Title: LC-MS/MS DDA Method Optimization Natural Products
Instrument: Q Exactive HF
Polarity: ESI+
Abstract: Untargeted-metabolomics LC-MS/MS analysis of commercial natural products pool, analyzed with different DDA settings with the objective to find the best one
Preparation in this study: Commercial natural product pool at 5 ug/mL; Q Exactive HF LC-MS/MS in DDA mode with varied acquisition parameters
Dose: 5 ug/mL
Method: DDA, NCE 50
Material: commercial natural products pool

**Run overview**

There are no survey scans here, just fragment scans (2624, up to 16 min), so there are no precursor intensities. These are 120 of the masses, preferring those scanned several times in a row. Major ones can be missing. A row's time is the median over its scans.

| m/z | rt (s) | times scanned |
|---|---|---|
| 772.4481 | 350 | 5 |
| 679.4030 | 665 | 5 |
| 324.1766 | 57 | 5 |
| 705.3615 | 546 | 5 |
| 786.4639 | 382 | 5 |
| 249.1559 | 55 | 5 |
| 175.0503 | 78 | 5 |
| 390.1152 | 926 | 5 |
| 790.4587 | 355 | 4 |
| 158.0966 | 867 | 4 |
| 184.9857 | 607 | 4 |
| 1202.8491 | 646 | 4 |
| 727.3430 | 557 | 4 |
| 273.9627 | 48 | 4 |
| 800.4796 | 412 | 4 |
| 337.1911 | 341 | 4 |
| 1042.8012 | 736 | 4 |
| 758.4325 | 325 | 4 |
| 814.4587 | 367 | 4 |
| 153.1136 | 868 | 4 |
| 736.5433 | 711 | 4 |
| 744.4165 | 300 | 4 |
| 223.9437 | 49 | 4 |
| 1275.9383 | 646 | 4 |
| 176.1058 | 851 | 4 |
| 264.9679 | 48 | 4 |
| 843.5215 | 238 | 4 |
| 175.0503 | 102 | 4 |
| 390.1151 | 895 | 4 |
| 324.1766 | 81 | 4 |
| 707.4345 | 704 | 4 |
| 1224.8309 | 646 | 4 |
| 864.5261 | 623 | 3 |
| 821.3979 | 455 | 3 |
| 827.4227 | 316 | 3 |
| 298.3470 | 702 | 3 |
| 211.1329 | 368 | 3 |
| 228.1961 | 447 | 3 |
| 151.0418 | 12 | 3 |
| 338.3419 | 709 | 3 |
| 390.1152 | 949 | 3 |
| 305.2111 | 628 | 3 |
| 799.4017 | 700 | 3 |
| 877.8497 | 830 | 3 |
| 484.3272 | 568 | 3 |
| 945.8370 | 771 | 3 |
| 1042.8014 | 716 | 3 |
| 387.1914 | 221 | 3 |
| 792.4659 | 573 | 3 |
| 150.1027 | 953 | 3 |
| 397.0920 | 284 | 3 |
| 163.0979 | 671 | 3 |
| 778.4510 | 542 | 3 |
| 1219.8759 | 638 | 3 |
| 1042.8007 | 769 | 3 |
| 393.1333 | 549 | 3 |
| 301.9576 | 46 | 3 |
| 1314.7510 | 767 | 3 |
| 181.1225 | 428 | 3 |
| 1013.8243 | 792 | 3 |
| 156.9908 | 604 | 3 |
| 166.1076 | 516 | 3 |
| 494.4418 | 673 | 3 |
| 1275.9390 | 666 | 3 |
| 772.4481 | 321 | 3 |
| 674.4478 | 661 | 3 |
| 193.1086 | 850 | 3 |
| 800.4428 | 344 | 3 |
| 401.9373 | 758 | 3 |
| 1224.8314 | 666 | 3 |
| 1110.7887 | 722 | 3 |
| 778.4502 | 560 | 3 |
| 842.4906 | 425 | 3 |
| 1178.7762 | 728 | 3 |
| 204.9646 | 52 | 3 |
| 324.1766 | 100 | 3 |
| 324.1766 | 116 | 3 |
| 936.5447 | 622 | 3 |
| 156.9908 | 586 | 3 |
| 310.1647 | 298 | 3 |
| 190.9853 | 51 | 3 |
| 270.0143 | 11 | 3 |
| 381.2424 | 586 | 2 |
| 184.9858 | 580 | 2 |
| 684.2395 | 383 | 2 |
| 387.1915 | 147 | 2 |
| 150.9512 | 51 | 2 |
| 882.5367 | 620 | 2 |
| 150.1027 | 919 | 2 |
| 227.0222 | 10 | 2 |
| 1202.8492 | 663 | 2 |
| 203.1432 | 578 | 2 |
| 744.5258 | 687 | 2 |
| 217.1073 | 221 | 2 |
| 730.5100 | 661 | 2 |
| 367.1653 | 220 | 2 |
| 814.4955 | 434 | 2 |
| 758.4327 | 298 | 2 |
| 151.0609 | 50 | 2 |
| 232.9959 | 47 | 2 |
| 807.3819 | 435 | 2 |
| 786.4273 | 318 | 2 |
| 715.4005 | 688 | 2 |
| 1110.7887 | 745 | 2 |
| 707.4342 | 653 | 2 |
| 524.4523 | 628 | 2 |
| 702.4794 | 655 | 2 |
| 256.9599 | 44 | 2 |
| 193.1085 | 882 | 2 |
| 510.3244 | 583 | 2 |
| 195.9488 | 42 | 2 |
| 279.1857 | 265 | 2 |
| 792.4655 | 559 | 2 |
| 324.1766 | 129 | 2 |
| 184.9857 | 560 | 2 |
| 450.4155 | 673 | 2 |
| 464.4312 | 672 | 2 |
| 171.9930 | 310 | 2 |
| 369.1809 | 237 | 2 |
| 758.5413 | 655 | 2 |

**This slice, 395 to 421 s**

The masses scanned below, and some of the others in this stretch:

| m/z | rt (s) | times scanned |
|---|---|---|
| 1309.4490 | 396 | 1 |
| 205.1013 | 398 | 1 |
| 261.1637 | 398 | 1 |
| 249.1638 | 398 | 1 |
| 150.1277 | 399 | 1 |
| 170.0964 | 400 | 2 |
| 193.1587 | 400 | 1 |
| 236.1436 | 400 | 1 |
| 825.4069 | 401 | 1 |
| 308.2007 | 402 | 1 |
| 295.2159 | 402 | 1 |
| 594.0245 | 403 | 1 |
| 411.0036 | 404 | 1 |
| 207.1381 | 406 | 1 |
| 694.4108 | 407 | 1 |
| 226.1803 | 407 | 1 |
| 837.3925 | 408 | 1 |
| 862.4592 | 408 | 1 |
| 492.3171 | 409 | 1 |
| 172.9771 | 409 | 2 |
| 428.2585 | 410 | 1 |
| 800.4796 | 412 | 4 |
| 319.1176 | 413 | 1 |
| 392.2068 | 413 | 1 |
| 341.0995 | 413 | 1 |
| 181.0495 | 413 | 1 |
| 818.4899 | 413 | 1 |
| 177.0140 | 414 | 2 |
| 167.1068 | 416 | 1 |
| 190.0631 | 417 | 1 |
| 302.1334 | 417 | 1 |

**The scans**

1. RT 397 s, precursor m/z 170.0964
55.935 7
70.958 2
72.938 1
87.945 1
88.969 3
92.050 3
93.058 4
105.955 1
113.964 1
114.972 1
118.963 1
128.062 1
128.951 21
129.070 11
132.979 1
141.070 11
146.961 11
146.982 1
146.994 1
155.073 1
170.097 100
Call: Tentative composition C12H12N+.

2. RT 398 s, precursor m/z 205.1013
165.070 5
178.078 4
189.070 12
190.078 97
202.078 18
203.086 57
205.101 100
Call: Composition C16H13+; not identified further.
Assigned peaks: 165.070 C13H9+ loss of C3H4 | 189.070 C15H9+ loss of CH4 | 190.078 C15H10+• | 205.101 C16H13+ precursor

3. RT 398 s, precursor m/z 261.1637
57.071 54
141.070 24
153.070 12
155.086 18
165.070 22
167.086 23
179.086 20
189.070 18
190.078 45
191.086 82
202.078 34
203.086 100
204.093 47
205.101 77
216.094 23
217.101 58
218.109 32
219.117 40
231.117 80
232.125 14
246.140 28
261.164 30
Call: Composition C20H21+; not identified further.
Assigned peaks: 57.071 C4H9+ | 141.070 C11H9+ | 153.070 C12H9+ | 155.086 C12H11+ | 165.070 C13H9+ loss of C7H12 | 167.086 C13H11+ loss of C7H10 | 179.086 C14H11+ loss of C6H10 | 189.070 C15H9+ loss of C5H12 | 190.078 C15H10+• | 191.086 C15H11+ loss of C5H10 | 203.086 C16H11+ loss of C4H10 | 204.093 C16H12+• | 205.101 C16H13+ loss of C4H8 | 217.101 C17H13+ loss of C3H8 | 218.109 C17H14+• | 219.117 C17H15+ loss of C3H6 | 231.117 C18H15+ loss of C2H6 | 232.125 C18H16+• | 246.140 C19H18+• | 261.164 C20H21+ precursor

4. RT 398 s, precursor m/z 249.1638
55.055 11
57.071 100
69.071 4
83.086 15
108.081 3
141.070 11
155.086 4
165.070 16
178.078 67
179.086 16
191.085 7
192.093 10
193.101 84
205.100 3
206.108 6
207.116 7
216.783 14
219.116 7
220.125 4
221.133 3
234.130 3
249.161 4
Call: Composition C19H21+; not identified further.
Assigned peaks: 55.055 C4H7+ | 57.071 C4H9+ | 83.086 C6H11+ | 141.070 C11H9+ | 155.086 C12H11+ loss of C7H10 | 165.070 C13H9+ loss of C6H12 | 178.078 C14H10+• | 179.086 C14H11+ loss of C5H10 | 191.085 C15H11+ loss of C4H10 | 192.093 C15H12+• | 193.101 C15H13+ loss of C4H8 | 249.161 C19H21+ precursor

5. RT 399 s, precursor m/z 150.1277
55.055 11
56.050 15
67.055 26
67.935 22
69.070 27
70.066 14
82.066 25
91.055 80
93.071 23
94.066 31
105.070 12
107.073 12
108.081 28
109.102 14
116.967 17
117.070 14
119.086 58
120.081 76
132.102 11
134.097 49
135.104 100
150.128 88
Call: Composition C10H16N+; not identified further.
Assigned peaks: 55.055 C4H7+ loss of C6H9N | 56.050 C3H6N+ loss of C7H10 | 67.055 C5H7+ loss of C5H9N | 69.070 C5H9+ loss of C5H7N | 70.066 C4H8N+ loss of C6H8 | 82.066 C5H8N+ loss of C5H8 | 91.055 C7H7+ loss of C3H9N | 93.071 C7H9+ loss of C3H7N | 94.066 C6H8N+ loss of C4H8 | 105.070 C8H9+ loss of C2H7N | 107.073 C7H9N+• | 108.081 C7H10N+ loss of C3H6 | 109.102 C8H13+ loss of C2H3N | 119.086 C9H11+ loss of CH5N | 120.081 C8H10N+ loss of C2H6 | 134.097 C9H12N+ loss of CH4 | 135.104 C9H13N+• | 150.128 C10H16N+ precursor

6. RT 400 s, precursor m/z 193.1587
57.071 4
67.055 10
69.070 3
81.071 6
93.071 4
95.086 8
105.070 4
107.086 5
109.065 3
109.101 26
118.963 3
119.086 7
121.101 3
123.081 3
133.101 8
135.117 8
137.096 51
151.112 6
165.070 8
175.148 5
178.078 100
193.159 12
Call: Ion C13H21O+, likely [M+H]+ of C13H20O; structure open.

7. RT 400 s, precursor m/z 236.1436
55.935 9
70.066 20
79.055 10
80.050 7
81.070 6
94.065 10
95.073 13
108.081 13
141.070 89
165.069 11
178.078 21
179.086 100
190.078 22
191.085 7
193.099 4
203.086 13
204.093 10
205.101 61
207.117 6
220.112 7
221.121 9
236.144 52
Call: Ion C17H18N+, likely [M+H]+ of C17H17N; structure open.
Assigned peaks: 70.066 C4H8N+ | 79.055 C6H7+ | 80.050 C5H6N+ | 81.070 C6H9+ | 94.065 C6H8N+ | 108.081 C7H10N+ | 141.070 C11H9+ loss of C6H9N | 165.069 C13H9+ loss of C4H9N | 178.078 C14H10+• | 179.086 C14H11+ loss of C3H7N | 190.078 C15H10+• | 191.085 C15H11+ loss of C2H7N | 204.093 C16H12+• | 205.101 C16H13+ loss of CH5N | 207.117 C16H15+ loss of CH3N | 220.112 C16H14N+ loss of CH4 | 236.144 C17H18N+ precursor

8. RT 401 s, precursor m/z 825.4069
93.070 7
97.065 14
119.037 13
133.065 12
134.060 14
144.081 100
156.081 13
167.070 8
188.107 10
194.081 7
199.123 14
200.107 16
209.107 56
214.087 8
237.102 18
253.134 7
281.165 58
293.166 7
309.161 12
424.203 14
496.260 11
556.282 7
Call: Ion C46H57N4O10+, likely [M+H]+ of C46H56N4O10; structure open.
Assigned peaks: 93.070 C7H9+ | 97.065 C6H9O+ | 119.037 C7H5NO+• | 133.065 C9H9O+ | 134.060 C8H8NO+ | 144.081 C10H10N+ | 156.081 C11H10N+ | 167.070 C9H11O3+ | 188.107 C12H14NO+ | 194.081 C10H12NO3+ | 199.123 C13H15N2+ | 200.107 C13H14NO+ | 209.107 C14H13N2+ | 214.087 C13H12NO2+ | 253.134 C16H17N2O+ | 281.165 C18H21N2O+ | 293.166 C19H21N2O+ | 309.161 C19H21N2O2+ | 424.203 C27H26N3O2+ | 496.260 C31H34N3O3+ | 556.282 C33H38N3O5+
Candidates for C46H56N4O10 [M+H]+, with the chance of each: CCC(=O)CC1CN(C=O)CCc2c([nH]c3ccccc23)C(C(=O)OC)(c2cc3c(cc2OC)N(C)C2C(O)(C(=O)OC)C(OC(C)=O)C4(CC)C=CCN5CCC32C54)C1, p=9% | Vincristine, CCC1(O)CC2CN(CCc3c([nH]c4ccccc34)C(C(=O)OC)(c3cc4c(cc3OC)N(C=O)C3C(O)(C(=O)OC)C(OC(C)=O)C5(CC)C=CCN6CCC43C65)C2)C1, p=4% | not listed, p=87%

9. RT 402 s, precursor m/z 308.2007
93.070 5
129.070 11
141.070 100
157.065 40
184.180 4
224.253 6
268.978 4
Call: Composition C21H26NO+; not identified further. Likely class: Naphthalenes.
Assigned peaks: 93.070 C7H9+ | 129.070 C10H9+ | 141.070 C11H9+ | 157.065 C11H9O+

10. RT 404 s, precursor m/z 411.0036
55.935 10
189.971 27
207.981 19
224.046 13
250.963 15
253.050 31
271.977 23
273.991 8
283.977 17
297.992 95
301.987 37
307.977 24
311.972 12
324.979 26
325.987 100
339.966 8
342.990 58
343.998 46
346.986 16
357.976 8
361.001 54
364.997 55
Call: Probably not a sample metabolite as such: iron adduct ion, FeC18H13NO7+.

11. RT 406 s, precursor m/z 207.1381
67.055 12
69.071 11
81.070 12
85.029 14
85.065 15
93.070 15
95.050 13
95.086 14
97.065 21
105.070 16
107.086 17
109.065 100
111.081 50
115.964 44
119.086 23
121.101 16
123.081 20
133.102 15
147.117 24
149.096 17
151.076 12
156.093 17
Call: Composition C13H19O2+; not identified further.
Assigned peaks: 67.055 C5H7+ | 69.071 C5H9+ | 81.070 C6H9+ | 85.029 C4H5O2+ | 85.065 C5H9O+ | 93.070 C7H9+ | 95.050 C6H7O+ | 95.086 C7H11+ | 97.065 C6H9O+ | 105.070 C8H9+ | 107.086 C8H11+ | 109.065 C7H9O+ loss of C6H10O | 111.081 C7H11O+ loss of C6H8O | 119.086 C9H11+ loss of C4H8O2 | 121.101 C9H13+ loss of C4H6O2 | 123.081 C8H11O+ loss of C5H8O | 133.102 C10H13+ loss of C3H6O2 | 147.117 C11H15+ loss of C2H4O2 | 149.096 C10H13O+ loss of C3H6O | 151.076 C9H11O2+ loss of C4H8 | 156.093 C12H12+•
Candidates for C13H18O2 [M+H]+, with the chance of each: 4-Oxo-b-ionone, CC(=O)C=CC1=C(C)C(=O)CCC1(C)C, p=6% | CC1=CCC2(O1)C(C)=CC(=O)CC2(C)C, p=4% | 3,5,5-trimethyl-4-[(E)-3-oxobut-1-enyl]cyclohex-3-en-1-one, CC(=O)C=CC1=C(C)CC(=O)CC1(C)C, p=4% | not listed, p=86%

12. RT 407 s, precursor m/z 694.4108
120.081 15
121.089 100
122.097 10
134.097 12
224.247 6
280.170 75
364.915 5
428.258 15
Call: Candidate ion formulas, none certain: C44H56NO6+, score 0.54; C45H60NOS2+, score 0.44. If C44H56NO6+: assigned ions: 428.258 C29H34NO2+, 280.170 C19H22NO+, 134.097 C9H12N+, 122.097 C8H12N+, 120.081 C8H10N+. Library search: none.

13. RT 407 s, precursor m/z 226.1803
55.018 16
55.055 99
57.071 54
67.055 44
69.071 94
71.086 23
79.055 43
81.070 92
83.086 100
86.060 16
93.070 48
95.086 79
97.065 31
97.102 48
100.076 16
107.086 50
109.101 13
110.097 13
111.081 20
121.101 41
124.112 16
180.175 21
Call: Composition C13H24NO2+; not identified further.
Assigned peaks: 55.018 C3H3O+ | 55.055 C4H7+ | 57.071 C4H9+ | 67.055 C5H7+ | 69.071 C5H9+ | 71.086 C5H11+ | 79.055 C6H7+ | 81.070 C6H9+ | 83.086 C6H11+ | 86.060 C4H8NO+ | 93.070 C7H9+ | 95.086 C7H11+ | 97.065 C6H9O+ | 97.102 C7H13+ | 100.076 C5H10NO+ | 107.086 C8H11+ | 109.101 C8H13+ | 110.097 C7H12N+ | 111.081 C7H11O+ | 121.101 C9H13+ | 124.112 C8H14N+ | 180.175 C12H22N+ loss of CH2O2

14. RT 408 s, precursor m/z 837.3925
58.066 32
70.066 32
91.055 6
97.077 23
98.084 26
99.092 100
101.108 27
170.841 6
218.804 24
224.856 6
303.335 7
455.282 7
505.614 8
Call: Ion C43H57N4O13+, likely [M+H]+ of C43H56N4O13; structure open.
Assigned peaks: 58.066 C3H8N+ | 70.066 C4H8N+ | 91.055 C7H7+ | 97.077 C5H9N2+ | 99.092 C5H11N2+ | 101.108 C5H13N2+ | 455.282 C29H35N4O+
Candidates for C43H56N4O13 [M+H]+, with the chance of each: COC1C=COC2(C)Oc3c(C)c(O)c4c(O)c(c(C=NN5CCN(C)CC5)c(O)c4c3C2=O)NC(=O)C(C)=CC=CC(C)(O)C(=O)C(C)C(O)C(C)C(OC(C)=O)C1C, p=16% | not listed, p=84%

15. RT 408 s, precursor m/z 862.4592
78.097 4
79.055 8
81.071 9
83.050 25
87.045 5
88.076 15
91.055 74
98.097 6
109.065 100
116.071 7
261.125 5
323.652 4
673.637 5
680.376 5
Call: Ion C45H68NO15+, likely [M+H]+ of C45H67NO15; structure open.
Assigned peaks: 79.055 C6H7+ | 81.071 C6H9+ | 83.050 C5H7O+ | 87.045 C4H7O2+ | 88.076 C4H10NO+ | 91.055 C7H7+ | 98.097 C6H12N+ | 109.065 C7H9O+ | 116.071 C5H10NO2+

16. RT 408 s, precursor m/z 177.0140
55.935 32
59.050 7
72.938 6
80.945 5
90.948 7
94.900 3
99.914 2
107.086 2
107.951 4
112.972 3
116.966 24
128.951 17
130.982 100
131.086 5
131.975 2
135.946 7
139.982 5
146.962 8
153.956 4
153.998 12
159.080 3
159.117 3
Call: Likely inorganic or metal-containing ion.

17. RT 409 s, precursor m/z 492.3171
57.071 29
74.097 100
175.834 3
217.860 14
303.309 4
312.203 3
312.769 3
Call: Small ions: 74.097 C4H12N+. Candidate ion formulas, none certain: C24H46NO9+, score 0.13. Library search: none.

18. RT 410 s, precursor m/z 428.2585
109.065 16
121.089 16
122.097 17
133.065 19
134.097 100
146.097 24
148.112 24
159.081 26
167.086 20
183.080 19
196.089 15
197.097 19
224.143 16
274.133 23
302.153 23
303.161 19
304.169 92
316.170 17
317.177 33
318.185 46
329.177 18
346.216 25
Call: Composition C29H34NO2+; not identified further. Likely class: Steroids and steroid derivatives. A better scan would help confirm this.
Assigned peaks: 109.065 C7H9O+ | 121.089 C8H11N+• | 122.097 C8H12N+ | 133.065 C9H9O+ | 134.097 C9H12N+ | 146.097 C10H12N+ | 148.112 C10H14N+ | 159.081 C11H11O+ | 167.086 C13H11+ | 183.080 C13H11O+ | 196.089 C14H12O+• | 197.097 C14H13O+ | 304.169 C21H22NO+ | 316.170 C22H22NO+ | 318.185 C22H24NO+

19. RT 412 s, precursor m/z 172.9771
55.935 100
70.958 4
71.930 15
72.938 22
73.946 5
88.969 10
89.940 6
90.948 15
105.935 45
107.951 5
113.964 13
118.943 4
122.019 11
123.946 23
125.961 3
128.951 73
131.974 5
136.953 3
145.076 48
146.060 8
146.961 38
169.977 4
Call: Likely inorganic or metal-containing ion.

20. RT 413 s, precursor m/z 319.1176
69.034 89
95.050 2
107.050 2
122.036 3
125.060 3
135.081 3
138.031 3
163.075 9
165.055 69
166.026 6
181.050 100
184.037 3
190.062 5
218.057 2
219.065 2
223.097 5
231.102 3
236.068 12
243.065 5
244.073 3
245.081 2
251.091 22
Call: C17H18O6, seen as [M+H]+. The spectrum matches Dechlorogriseofulvin, O=C1c2c(OC)cc(OC)cc2OC12C(OC)=CC(=O)CC2C (MSI level 2).
Assigned peaks: 69.034 C4H5O+ | 95.050 C6H7O+ | 107.050 C7H7O+ | 125.060 C7H9O2+ | 135.081 C9H11O+ | 163.075 C10H11O2+ | 165.055 C9H9O3+ | 181.050 C9H9O4+ | 219.065 C12H11O4+ | 223.097 C12H15O4+ loss of C5H4O2 | 236.068 C12H12O5+• | 243.065 C14H11O4+ loss of C3H8O2 | 251.091 C13H15O5+ loss of C4H4O

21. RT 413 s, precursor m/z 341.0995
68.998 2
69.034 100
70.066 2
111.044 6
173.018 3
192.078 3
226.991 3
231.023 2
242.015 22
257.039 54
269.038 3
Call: Comes out with scan 20, and the two masses fit one molecule, C17H18O6, as [M+H]+ there and [M+Na]+ here. Tentatively Dechlorogriseofulvin, COC1=CC(=O)CC(C)C12Oc1cc(OC)cc(OC)c1C2=O (C17H18O6, [M+Na]+). Another ion of the same compound would help confirm this.
Assigned peaks: 69.034 C4H5O+ | 111.044 C6H7O2+

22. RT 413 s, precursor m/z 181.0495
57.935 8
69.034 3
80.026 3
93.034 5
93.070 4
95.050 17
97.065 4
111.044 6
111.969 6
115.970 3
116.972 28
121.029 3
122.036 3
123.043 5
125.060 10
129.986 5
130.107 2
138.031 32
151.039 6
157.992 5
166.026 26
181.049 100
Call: Composition C9H9O4+; not identified further.
Assigned peaks: 69.034 C4H5O+ | 93.034 C6H5O+ loss of C3H4O3 | 93.070 C7H9+ loss of C2O4 | 95.050 C6H7O+ loss of C3H2O3 | 97.065 C6H9O+ loss of C3O3 | 111.044 C6H7O2+ loss of C3H2O2 | 121.029 C7H5O2+ loss of C2H4O2 | 125.060 C7H9O2+ loss of C2O2 | 138.031 C7H6O3+• | 151.039 C8H7O3+ loss of CH2O | 166.026 C8H6O4+• | 181.049 C9H9O4+ precursor

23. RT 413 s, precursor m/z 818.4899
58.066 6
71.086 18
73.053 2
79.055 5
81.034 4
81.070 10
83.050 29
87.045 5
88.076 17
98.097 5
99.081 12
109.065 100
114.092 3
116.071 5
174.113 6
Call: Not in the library, but it fragments like midecamycin (CCC(=O)OC1CC(=O)OC(C)CC=CC=CC(O)C(C)CC(CC=O)C(OC2OC(C)C(OC3CC(C)(O)C(OC(=O)CC)C(C)O3)C(N(C)C)C2O)C1OC) offset by +4.0313 = +H4. Likely C41H71NO15, observed as [M+H]+. Treat the relationship as a lead only.
Assigned peaks: 58.066 C3H8N+ | 79.055 C6H7+ | 81.034 C5H5O+ | 81.070 C6H9+ | 83.050 C5H7O+ | 87.045 C4H7O2+ | 88.076 C4H10NO+ | 98.097 C6H12N+ | 99.081 C6H11O+ | 109.065 C7H9O+ | 114.092 C6H12NO+ | 116.071 C5H10NO2+ | 174.113 C8H16NO3+

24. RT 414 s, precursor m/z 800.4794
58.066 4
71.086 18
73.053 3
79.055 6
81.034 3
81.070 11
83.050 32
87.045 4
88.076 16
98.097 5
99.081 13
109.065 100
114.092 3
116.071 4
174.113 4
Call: Comes out with scan 23, and the two masses fit one molecule, C41H71NO15, as [M+H]+ there and [M+H-H2O]+ here. So this ion is probably C41H70NO14+.
Assigned peaks: 58.066 C3H8N+ | 71.086 C5H11+ | 79.055 C6H7+ | 81.070 C6H9+ | 83.050 C5H7O+ | 88.076 C4H10NO+ | 98.097 C6H12N+ | 99.081 C6H11O+ | 109.065 C7H9O+ | 116.071 C5H10NO2+ | 174.113 C8H16NO3+

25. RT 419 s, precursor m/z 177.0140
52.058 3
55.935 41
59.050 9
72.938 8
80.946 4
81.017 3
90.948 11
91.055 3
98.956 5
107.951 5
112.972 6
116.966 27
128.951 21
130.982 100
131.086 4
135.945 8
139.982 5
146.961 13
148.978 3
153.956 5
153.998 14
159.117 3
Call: Likely inorganic or metal-containing ion.

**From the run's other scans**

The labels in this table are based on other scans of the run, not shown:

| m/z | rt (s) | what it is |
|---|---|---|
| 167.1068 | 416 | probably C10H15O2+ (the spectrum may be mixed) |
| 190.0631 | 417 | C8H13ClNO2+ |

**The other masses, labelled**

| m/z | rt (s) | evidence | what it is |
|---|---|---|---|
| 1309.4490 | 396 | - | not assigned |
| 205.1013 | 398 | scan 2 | C16H13+ |
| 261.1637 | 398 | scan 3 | C20H21+ |
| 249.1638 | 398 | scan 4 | C19H21+ |
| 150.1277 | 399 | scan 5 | C10H16N+ |
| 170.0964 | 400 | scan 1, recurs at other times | tentatively C12H12N+ (perhaps background, or a peak's tail) |
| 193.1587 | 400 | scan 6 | probably C13H20O [M+H]+ |
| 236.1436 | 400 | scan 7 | probably C17H17N [M+H]+ |
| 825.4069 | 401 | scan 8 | probably C46H56N4O10 [M+H]+ |
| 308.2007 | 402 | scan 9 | C21H26NO+ |
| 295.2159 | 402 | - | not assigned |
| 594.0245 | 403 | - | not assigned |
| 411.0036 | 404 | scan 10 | probably an iron adduct ion |
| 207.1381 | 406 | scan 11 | C13H19O2+ |
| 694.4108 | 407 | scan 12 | not assigned |
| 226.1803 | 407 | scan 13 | C13H24NO2+ |
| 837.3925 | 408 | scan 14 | probably C43H56N4O13 [M+H]+ |
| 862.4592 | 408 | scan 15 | probably C45H67NO15 [M+H]+ |
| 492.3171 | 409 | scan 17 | not assigned |
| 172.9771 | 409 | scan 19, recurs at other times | probably an inorganic or metal-containing ion (perhaps background, or a peak's tail) |
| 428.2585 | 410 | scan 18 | probably C29H34NO2+ |
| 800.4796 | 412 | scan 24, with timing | probably [M+H-H2O]+ of the molecule that gives 818.4899 (C41H71NO15) |
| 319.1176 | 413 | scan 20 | putatively Dechlorogriseofulvin, C17H18O6 [M+H]+ |
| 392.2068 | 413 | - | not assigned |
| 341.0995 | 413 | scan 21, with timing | probably [M+Na]+ of the molecule that gives 319.1176 (putatively Dechlorogriseofulvin) |
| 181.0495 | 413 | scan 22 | C9H9O4+ |
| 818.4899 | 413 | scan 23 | probably C41H71NO15 [M+H]+ |
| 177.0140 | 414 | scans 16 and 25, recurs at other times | probably an inorganic or metal-containing ion (perhaps background, or a peak's tail) |
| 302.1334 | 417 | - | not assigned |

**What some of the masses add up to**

- At 413 s, 2 masses probably come from one molecule, putatively Dechlorogriseofulvin (C17H18O6): 319.1176 [M+H]+ and 341.0995 [M+Na]+.
- At 413 s, 2 masses probably come from one molecule, C41H71NO15: 818.4899 [M+H]+ and 800.4796 [M+H-H2O]+.